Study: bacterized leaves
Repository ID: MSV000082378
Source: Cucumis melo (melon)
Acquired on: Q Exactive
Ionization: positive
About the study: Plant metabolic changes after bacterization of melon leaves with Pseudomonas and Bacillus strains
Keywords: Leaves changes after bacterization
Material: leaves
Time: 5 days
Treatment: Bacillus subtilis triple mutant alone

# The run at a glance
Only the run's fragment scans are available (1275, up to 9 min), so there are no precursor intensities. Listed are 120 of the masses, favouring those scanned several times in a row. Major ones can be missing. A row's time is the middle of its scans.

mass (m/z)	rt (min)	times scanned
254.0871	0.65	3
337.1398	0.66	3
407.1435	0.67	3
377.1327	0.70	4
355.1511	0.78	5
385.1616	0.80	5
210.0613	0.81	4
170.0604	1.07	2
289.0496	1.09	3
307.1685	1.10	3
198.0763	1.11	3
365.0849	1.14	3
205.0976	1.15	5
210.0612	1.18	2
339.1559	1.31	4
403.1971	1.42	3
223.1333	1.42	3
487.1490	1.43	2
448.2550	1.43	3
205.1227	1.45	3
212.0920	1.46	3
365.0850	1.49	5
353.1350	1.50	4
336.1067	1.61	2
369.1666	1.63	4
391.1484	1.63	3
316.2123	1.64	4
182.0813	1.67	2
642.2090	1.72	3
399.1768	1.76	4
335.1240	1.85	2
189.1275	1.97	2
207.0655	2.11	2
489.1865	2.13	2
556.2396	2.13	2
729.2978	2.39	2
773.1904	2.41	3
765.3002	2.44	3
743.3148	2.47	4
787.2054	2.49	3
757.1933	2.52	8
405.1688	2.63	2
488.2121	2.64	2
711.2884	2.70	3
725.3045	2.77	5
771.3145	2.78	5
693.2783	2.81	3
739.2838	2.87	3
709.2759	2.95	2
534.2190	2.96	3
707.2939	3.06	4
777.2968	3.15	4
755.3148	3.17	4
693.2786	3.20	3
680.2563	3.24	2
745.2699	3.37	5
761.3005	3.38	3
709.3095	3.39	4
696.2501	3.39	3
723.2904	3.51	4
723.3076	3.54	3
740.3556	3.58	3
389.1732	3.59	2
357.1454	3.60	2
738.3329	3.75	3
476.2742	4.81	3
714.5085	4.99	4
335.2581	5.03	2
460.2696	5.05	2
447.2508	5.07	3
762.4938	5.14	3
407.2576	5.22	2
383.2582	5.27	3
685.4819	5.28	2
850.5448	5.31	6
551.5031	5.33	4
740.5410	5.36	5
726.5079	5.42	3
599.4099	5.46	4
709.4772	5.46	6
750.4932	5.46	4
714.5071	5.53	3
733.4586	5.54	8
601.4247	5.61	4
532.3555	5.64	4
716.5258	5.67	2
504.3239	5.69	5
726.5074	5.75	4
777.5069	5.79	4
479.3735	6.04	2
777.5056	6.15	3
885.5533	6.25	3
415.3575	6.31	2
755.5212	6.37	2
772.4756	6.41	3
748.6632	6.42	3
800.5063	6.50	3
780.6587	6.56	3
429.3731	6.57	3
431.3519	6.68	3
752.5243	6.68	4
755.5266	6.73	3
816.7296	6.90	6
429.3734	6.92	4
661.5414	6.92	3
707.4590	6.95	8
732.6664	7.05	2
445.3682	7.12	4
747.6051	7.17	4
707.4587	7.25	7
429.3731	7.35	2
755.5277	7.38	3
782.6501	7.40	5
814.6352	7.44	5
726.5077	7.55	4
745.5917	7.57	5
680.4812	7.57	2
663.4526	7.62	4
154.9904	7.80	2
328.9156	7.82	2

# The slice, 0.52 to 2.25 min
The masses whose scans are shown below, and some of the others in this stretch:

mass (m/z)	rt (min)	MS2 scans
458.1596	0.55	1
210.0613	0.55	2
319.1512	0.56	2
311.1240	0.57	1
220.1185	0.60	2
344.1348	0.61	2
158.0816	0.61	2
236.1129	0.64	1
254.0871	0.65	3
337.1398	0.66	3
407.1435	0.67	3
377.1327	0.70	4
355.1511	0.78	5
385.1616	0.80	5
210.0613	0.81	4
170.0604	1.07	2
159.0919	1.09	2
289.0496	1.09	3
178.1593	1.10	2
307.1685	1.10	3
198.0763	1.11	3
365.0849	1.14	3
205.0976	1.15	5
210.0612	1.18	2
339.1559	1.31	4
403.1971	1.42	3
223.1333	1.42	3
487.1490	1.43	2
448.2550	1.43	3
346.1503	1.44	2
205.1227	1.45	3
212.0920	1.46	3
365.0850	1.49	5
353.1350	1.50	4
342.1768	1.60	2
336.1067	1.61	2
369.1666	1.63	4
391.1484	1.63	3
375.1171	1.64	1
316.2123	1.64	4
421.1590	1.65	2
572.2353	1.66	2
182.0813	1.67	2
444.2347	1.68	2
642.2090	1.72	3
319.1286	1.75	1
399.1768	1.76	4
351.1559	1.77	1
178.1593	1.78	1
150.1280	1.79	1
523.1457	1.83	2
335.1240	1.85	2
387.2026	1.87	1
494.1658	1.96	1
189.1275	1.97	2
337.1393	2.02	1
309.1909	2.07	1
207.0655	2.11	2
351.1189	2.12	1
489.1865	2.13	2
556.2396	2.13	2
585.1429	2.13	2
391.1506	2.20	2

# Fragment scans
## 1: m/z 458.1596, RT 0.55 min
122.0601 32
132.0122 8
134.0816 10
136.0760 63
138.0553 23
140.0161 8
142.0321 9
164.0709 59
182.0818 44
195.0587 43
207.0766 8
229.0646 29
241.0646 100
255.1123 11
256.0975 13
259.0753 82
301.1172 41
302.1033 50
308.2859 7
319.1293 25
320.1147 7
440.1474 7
C19H28N3O8S+; most likely C19H27N3O8S as [M+H]+. No structure assigned.
Peak formulas, by exact mass:
  m/z 122.0601 C7H8NO+
  m/z 132.0122 C4H6NO2S+
  m/z 134.0816 C5H12NO3+
  m/z 136.0760 C8H10NO+
  m/z 138.0553 C7H8NO2+
  m/z 140.0161 C6H6NOS+
  m/z 142.0321 C6H8NOS+
  m/z 164.0709 C9H10NO2+
  m/z 182.0818 C9H12NO3+
  m/z 195.0587 C9H11N2OS+
  m/z 207.0766 C10H11N2O3+
  m/z 255.1123 C15H15N2O2+
  m/z 256.0975 C15H14NO3+
  m/z 302.1033 C16H16NO5+
  m/z 319.1293 C16H19N2O5+
  m/z 440.1474 C19H26N3O7S+ loss of H2O

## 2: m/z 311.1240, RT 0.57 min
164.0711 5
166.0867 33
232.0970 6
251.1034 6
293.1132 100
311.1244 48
Composition C14H19N2O6+; not identified further.
Ranked candidates for C14H18N2O6 [M+H]+:
  NC(C(=O)NC(Cc1ccccc1)C(=O)O)C(O)CC(=O)O (in silico) 0.16
  none of these 0.84
Peak formulas, by exact mass:
  m/z 164.0711 C9H10NO2+
  m/z 166.0867 C9H12NO2+
  m/z 232.0970 C13H14NO3+ loss of CH5NO3
  m/z 251.1034 C12H15N2O4+ loss of C2H4O2
  m/z 293.1132 C14H17N2O5+ loss of H2O
  m/z 311.1244 C14H19N2O6+ (precursor)

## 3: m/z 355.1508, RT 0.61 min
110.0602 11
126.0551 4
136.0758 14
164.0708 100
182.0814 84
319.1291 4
Tentative composition C16H23N2O7+. This ion alone may not settle the call.
Peak formulas, by exact mass:
  m/z 110.0602 C6H8NO+
  m/z 126.0551 C6H8NO2+
  m/z 136.0758 C8H10NO+
  m/z 164.0708 C9H10NO2+
  m/z 182.0814 C9H12NO3+

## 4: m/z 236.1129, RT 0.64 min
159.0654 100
[M+NH4]+ of C9H14O6: triacetin, CC(=O)OCC(COC(C)=O)OC(C)=O.
Ranked candidates for C9H14O6 [M+NH4]+:
  triacetin, CC(=O)OCC(COC(C)=O)OC(C)=O 0.90
  none of these 0.10
Peak formulas, by exact mass:
  m/z 159.0654 C7H11O4+ loss of C2H7NO2

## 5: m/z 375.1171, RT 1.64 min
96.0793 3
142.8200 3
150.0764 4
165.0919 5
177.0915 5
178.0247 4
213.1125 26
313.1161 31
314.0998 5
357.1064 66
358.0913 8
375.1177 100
Composition C16H20N2NaO7+; not identified further. This ion alone may not settle the call.
Peak formulas, by exact mass:
  m/z 96.0793 C4H11NNa+
  m/z 150.0764 C5H12NO4+
  m/z 165.0919 C10H13O2+
  m/z 177.0915 C11H13O2+
  m/z 213.1125 C11H17O4+
  m/z 313.1161 C15H18N2NaO4+ loss of CH2O3
  m/z 314.0998 C15H17NNaO5+ loss of CH3NO2
  m/z 357.1064 C16H18N2NaO6+ loss of H2O
  m/z 358.0913 C16H17NNaO7+ loss of NH3
  m/z 375.1177 C16H20N2NaO7+ (precursor)

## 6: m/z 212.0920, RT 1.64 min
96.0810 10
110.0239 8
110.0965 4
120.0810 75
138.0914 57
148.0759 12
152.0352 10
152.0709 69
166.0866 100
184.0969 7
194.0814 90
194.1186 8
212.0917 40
Composition C10H14NO4+; not identified further.
Peak formulas, by exact mass:
  m/z 96.0810 C6H10N+
  m/z 110.0239 C5H4NO2+
  m/z 120.0810 C8H10N+ loss of C2H4O4
  m/z 138.0914 C8H12NO+ loss of C2H2O3
  m/z 148.0759 C9H10NO+ loss of CH2O2 + H2O
  m/z 152.0352 C7H6NO3+ loss of C3H8O
  m/z 152.0709 C8H10NO2+ loss of C2H4O2
  m/z 166.0866 C9H12NO2+ loss of CH2O2
  m/z 184.0969 C9H14NO3+ loss of CO
  m/z 194.0814 C10H12NO3+ loss of H2O
  m/z 212.0917 C10H14NO4+ (precursor)

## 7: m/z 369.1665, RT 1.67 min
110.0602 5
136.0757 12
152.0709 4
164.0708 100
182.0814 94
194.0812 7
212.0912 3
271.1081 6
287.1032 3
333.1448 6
Tentative composition C17H25N2O7+. This ion alone may not settle the call.
Peak formulas, by exact mass:
  m/z 110.0602 C6H8NO+
  m/z 136.0757 C8H10NO+
  m/z 152.0709 C8H10NO2+
  m/z 164.0708 C9H10NO2+
  m/z 182.0814 C9H12NO3+
  m/z 194.0812 C10H12NO3+
  m/z 271.1081 C15H15N2O3+
  m/z 333.1448 C17H21N2O5+ loss of 2 H2O

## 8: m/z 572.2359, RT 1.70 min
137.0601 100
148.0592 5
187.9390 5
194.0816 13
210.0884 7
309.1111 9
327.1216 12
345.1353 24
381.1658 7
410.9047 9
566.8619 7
C26H38NO13+; most likely C26H34O13 as [M+NH4]+. No structure assigned. A better scan would help confirm this.
Peak formulas, by exact mass:
  m/z 137.0601 C8H9O2+
  m/z 194.0816 C10H12NO3+

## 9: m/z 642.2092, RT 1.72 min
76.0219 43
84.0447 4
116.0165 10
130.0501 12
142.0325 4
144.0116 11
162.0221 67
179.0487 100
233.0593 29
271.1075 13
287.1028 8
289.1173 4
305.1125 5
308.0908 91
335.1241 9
Tentative composition C26H36N5O12S+.
Peak formulas, by exact mass:
  m/z 76.0219 C2H6NS+
  m/z 84.0447 C4H6NO+
  m/z 116.0165 C4H6NOS+
  m/z 130.0501 C5H8NO3+
  m/z 144.0116 C5H6NO2S+
  m/z 162.0221 C5H8NO3S+
  m/z 308.0908 C10H18N3O6S+

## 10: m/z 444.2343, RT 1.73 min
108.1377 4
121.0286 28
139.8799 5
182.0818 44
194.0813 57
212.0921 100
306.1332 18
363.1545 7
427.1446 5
Tentative formulas, best first: C20H34N3O8+ 0.46.

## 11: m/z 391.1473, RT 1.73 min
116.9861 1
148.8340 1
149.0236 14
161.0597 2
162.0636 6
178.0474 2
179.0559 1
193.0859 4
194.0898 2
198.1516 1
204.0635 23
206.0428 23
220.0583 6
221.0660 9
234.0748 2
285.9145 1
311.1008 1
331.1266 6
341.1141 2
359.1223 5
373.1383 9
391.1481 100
Mass differences fit C2H4O2 to 331.1266.

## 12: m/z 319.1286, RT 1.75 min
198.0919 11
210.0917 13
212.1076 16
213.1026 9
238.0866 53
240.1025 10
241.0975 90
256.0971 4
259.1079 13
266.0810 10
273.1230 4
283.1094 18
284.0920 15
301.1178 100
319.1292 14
Tentative composition C16H19N2O5+. This ion alone may not settle the call.
Peak formulas, by exact mass:
  m/z 198.0919 C13H12NO+
  m/z 210.0917 C14H12NO+
  m/z 212.1076 C14H14NO+
  m/z 213.1026 C13H13N2O+
  m/z 238.0866 C15H12NO2+
  m/z 240.1025 C15H14NO2+ loss of CH5NO3
  m/z 241.0975 C14H13N2O2+ loss of C2H6O3
  m/z 259.1079 C14H15N2O3+ loss of C2H4O2
  m/z 266.0810 C16H12NO3+ loss of 2 H2O + NH3
  m/z 284.0920 C16H14NO4+ loss of H2O + NH3
  m/z 301.1178 C16H17N2O4+ loss of H2O
  m/z 319.1292 C16H19N2O5+ (precursor)

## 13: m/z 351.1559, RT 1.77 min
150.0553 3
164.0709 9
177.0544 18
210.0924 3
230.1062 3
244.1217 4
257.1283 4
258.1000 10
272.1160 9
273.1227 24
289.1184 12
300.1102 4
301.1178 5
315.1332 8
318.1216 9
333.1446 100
C17H23N2O6+; most likely C17H22N2O6 as [M+H]+. No structure assigned.
Peak formulas, by exact mass:
  m/z 164.0709 C9H10NO2+
  m/z 177.0544 C10H9O3+
  m/z 257.1283 C15H17N2O2+ loss of C2H6O4
  m/z 273.1227 C15H17N2O3+ loss of C2H6O3
  m/z 289.1184 C15H17N2O4+ loss of C2H6O2
  m/z 301.1178 C16H17N2O4+
  m/z 315.1332 C17H19N2O4+ loss of 2 H2O
  m/z 333.1446 C17H21N2O5+ loss of H2O

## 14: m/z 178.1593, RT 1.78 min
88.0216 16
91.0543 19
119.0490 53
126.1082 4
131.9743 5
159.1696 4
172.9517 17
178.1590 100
Tentative composition C12H20N+. A better scan would help confirm this.

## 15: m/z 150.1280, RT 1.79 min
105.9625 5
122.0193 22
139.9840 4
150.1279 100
Tentative composition C10H16N+.

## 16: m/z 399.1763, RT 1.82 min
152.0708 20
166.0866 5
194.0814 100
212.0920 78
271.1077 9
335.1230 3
C18H27N2O8+; most likely C18H26N2O8 as [M+H]+. No structure assigned.
Peak formulas, by exact mass:
  m/z 152.0708 C8H10NO2+
  m/z 166.0866 C9H12NO2+
  m/z 194.0814 C10H12NO3+
  m/z 212.0920 C10H14NO4+
  m/z 271.1077 C15H15N2O3+

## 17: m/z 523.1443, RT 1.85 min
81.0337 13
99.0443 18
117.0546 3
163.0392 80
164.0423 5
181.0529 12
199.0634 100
Tentative formulas, best first: C16H31N2O15S+ 0.41. Small ions: 99.0443 C5H7O2+, 81.0337 C5H5O+.

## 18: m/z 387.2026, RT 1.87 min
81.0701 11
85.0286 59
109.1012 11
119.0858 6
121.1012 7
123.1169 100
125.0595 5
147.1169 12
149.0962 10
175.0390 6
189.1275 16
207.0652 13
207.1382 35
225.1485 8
C19H31O8+; most likely C19H30O8 as [M+H]+. No structure assigned. Class: Prenol lipids.
Ranked candidates for C19H30O8 [M+H]+:
  CC(=O)C=C(O)C1=C(C)CC(OC2OC(CO)C(O)C(O)C2O)CC1(C)C 0.32
  CC(=O)C=CC12OC1(C)CC(OC1OC(CO)C(O)C(O)C1O)CC2(C)C 0.11
  Citroside A, CC(=O)C=C=C1C(C)(C)CC(O)CC1(C)OC1OC(CO)C(O)C(O)C1O 0.04
  none of these 0.53
Peak formulas, by exact mass:
  m/z 81.0701 C6H9+
  m/z 85.0286 C4H5O2+
  m/z 109.1012 C8H13+
  m/z 119.0858 C9H11+
  m/z 121.1012 C9H13+
  m/z 123.1169 C9H15+
  m/z 125.0595 C7H9O2+
  m/z 147.1169 C11H15+
  m/z 149.0962 C10H13O+
  m/z 175.0390 C10H7O3+
  m/z 189.1275 C13H17O+
  m/z 207.0652 C11H11O4+
  m/z 207.1382 C13H19O2+
  m/z 225.1485 C13H21O3+

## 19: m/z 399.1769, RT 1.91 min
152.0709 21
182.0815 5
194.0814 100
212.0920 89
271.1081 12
C18H27N2O8+; most likely C18H26N2O8 as [M+H]+. No structure assigned.
Peak formulas, by exact mass:
  m/z 152.0709 C8H10NO2+
  m/z 182.0815 C9H12NO3+
  m/z 194.0814 C10H12NO3+
  m/z 212.0920 C10H14NO4+
  m/z 271.1081 C15H15N2O3+

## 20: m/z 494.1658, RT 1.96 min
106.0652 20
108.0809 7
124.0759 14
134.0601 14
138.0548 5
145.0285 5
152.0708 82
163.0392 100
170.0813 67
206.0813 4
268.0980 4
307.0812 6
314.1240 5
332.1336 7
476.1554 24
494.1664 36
Composition C23H28NO11+; not identified further.
Peak formulas, by exact mass:
  m/z 106.0652 C7H8N+
  m/z 108.0809 C7H10N+
  m/z 124.0759 C7H10NO+
  m/z 134.0601 C8H8NO+
  m/z 138.0548 C7H8NO2+
  m/z 145.0285 C9H5O2+
  m/z 152.0708 C8H10NO2+
  m/z 163.0392 C9H7O3+
  m/z 170.0813 C8H12NO3+
  m/z 206.0813 C11H12NO3+
  m/z 307.0812 C15H15O7+
  m/z 314.1240 C14H20NO7+
  m/z 332.1336 C14H22NO8+
  m/z 476.1554 C23H26NO10+ loss of H2O
  m/z 494.1664 C23H28NO11+ (precursor)

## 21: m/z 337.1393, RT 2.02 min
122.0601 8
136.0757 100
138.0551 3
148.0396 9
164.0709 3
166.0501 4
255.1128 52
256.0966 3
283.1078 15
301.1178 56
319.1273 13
Tentative composition C16H21N2O6+. The call may need more than this one scan.
Peak formulas, by exact mass:
  m/z 122.0601 C7H8NO+
  m/z 136.0757 C8H10NO+
  m/z 148.0396 C8H6NO2+
  m/z 166.0501 C8H8NO3+
  m/z 255.1128 C15H15N2O2+
  m/z 283.1078 C16H15N2O3+ loss of 3 H2O
  m/z 301.1178 C16H17N2O4+ loss of 2 H2O

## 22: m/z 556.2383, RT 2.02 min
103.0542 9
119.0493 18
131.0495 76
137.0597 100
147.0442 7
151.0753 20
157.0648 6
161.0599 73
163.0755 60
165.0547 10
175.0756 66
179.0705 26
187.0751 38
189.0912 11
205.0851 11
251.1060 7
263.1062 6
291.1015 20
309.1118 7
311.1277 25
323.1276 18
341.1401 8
Tentatively COc1cc(C(OC2OC(CO)C(O)C(O)C2O)C(CO)Oc2ccc(C=CCO)cc2OC)ccc1O or a related isomer (C26H34O12, [M+NH4]+).
Peak formulas, by exact mass:
  m/z 103.0542 C8H7+
  m/z 119.0493 C8H7O+
  m/z 131.0495 C9H7O+
  m/z 137.0597 C8H9O2+
  m/z 147.0442 C9H7O2+
  m/z 151.0753 C9H11O2+
  m/z 157.0648 C11H9O+
  m/z 161.0599 C10H9O2+
  m/z 163.0755 C10H11O2+
  m/z 165.0547 C9H9O3+
  m/z 175.0756 C11H11O2+
  m/z 179.0705 C10H11O3+
  m/z 187.0751 C12H11O2+
  m/z 189.0912 C12H13O2+
  m/z 251.1060 C17H15O2+
  m/z 263.1062 C18H15O2+
  m/z 291.1015 C19H15O3+

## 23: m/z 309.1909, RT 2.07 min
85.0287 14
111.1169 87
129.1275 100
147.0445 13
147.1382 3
C14H29O7+; most likely C14H28O7 as [M+H]+. No structure assigned.
Peak formulas, by exact mass:
  m/z 85.0287 C4H5O2+
  m/z 111.1169 C8H15+
  m/z 129.1275 C8H17O+
  m/z 147.0445 C9H7O2+

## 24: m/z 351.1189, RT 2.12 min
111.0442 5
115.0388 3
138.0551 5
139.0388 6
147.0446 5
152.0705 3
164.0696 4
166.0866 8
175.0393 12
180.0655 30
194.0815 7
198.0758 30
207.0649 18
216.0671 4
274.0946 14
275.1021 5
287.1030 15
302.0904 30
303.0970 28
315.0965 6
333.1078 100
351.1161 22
Composition C16H19N2O7+; not identified further.
Peak formulas, by exact mass:
  m/z 111.0442 C6H7O2+
  m/z 138.0551 C7H8NO2+
  m/z 139.0388 C7H7O3+
  m/z 147.0446 C9H7O2+
  m/z 166.0866 C9H12NO2+
  m/z 175.0393 C10H7O3+
  m/z 180.0655 C9H10NO3+
  m/z 194.0815 C10H12NO3+
  m/z 198.0758 C9H12NO4+
  m/z 207.0649 C11H11O4+
  m/z 274.0946 C14H14N2O4+•
  m/z 275.1021 C14H15N2O4+ loss of C2H4O3
  m/z 287.1030 C15H15N2O4+ loss of CH2O2 + H2O
  m/z 302.0904 C15H14N2O5+•
  m/z 303.0970 C15H15N2O5+ loss of CH4O2
  m/z 333.1078 C16H17N2O6+ loss of H2O
  m/z 351.1161 C16H19N2O7+ (precursor)

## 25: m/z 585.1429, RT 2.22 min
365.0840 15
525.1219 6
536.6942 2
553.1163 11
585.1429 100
C23H30NaO16+; most likely C23H30O16 as [M+Na]+. No structure assigned. A better scan would help confirm this.
Peak formulas, by exact mass:
  m/z 365.0840 C15H18NaO9+
  m/z 525.1219 C21H26NaO14+ loss of C2H4O2
  m/z 553.1163 C22H26NaO15+ loss of CH4O
  m/z 585.1429 C23H30NaO16+ (precursor)

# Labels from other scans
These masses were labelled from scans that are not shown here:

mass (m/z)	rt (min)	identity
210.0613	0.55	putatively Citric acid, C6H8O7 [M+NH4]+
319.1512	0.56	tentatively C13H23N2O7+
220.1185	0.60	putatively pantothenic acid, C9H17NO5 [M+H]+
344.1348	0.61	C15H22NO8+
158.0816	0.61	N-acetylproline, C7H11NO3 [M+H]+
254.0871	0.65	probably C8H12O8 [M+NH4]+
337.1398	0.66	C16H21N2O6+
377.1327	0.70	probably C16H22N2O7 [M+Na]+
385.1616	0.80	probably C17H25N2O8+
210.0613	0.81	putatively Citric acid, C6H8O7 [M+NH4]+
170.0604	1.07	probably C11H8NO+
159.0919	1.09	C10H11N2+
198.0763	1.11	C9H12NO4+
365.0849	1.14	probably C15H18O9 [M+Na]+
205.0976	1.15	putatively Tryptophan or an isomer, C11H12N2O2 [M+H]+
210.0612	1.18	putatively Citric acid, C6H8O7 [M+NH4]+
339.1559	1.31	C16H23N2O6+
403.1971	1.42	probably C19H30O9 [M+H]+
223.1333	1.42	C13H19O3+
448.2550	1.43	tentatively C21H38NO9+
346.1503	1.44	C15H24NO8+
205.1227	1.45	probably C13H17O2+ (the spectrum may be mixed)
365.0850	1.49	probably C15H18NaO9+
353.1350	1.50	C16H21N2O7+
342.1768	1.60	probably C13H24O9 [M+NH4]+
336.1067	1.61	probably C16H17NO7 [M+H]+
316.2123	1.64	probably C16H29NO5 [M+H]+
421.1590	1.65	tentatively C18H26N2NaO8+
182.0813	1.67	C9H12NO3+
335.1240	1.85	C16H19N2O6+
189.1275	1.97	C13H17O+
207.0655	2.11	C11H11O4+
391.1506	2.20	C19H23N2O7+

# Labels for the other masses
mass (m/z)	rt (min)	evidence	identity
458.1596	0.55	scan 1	probably C19H27N3O8S [M+H]+
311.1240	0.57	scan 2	C14H19N2O6+
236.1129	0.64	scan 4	triacetin, C9H14O6 [M+NH4]+
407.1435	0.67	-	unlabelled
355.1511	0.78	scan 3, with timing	probably [M+H]+ of the molecule that gives 377.1327 (C16H22N2O7)
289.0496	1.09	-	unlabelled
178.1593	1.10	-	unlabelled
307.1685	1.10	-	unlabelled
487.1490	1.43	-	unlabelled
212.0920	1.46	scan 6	C10H14NO4+
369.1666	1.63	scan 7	tentatively C17H25N2O7+
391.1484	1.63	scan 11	unlabelled
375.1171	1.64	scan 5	probably C16H20N2NaO7+
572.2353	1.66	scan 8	probably C26H34O13 [M+NH4]+
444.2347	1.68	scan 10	unlabelled
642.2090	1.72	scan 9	tentatively C26H36N5O12S+
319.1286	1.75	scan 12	tentatively C16H19N2O5+
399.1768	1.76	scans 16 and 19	probably C18H26N2O8 [M+H]+
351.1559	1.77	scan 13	probably C17H22N2O6 [M+H]+
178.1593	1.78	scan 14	tentatively C12H20N+
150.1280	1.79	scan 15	tentatively C10H16N+
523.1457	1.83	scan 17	unlabelled
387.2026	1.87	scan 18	probably C19H30O8 [M+H]+
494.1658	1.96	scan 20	C23H28NO11+
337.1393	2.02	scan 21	tentatively C16H21N2O6+
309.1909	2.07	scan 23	probably C14H28O7 [M+H]+
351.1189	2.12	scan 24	C16H19N2O7+
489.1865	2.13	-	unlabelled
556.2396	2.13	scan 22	tentatively COc1cc(C(OC2OC(CO)C(O)C(O)C2O)C(CO)Oc2ccc(C=CCO)cc2OC)ccc1O or an isomer, C26H34O12 [M+NH4]+
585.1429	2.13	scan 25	probably C23H30O16 [M+Na]+

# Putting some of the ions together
- At 0.70 min, 2 masses probably come from one molecule, C16H22N2O7: 377.1327 [M+Na]+ and 355.1511 [M+H]+.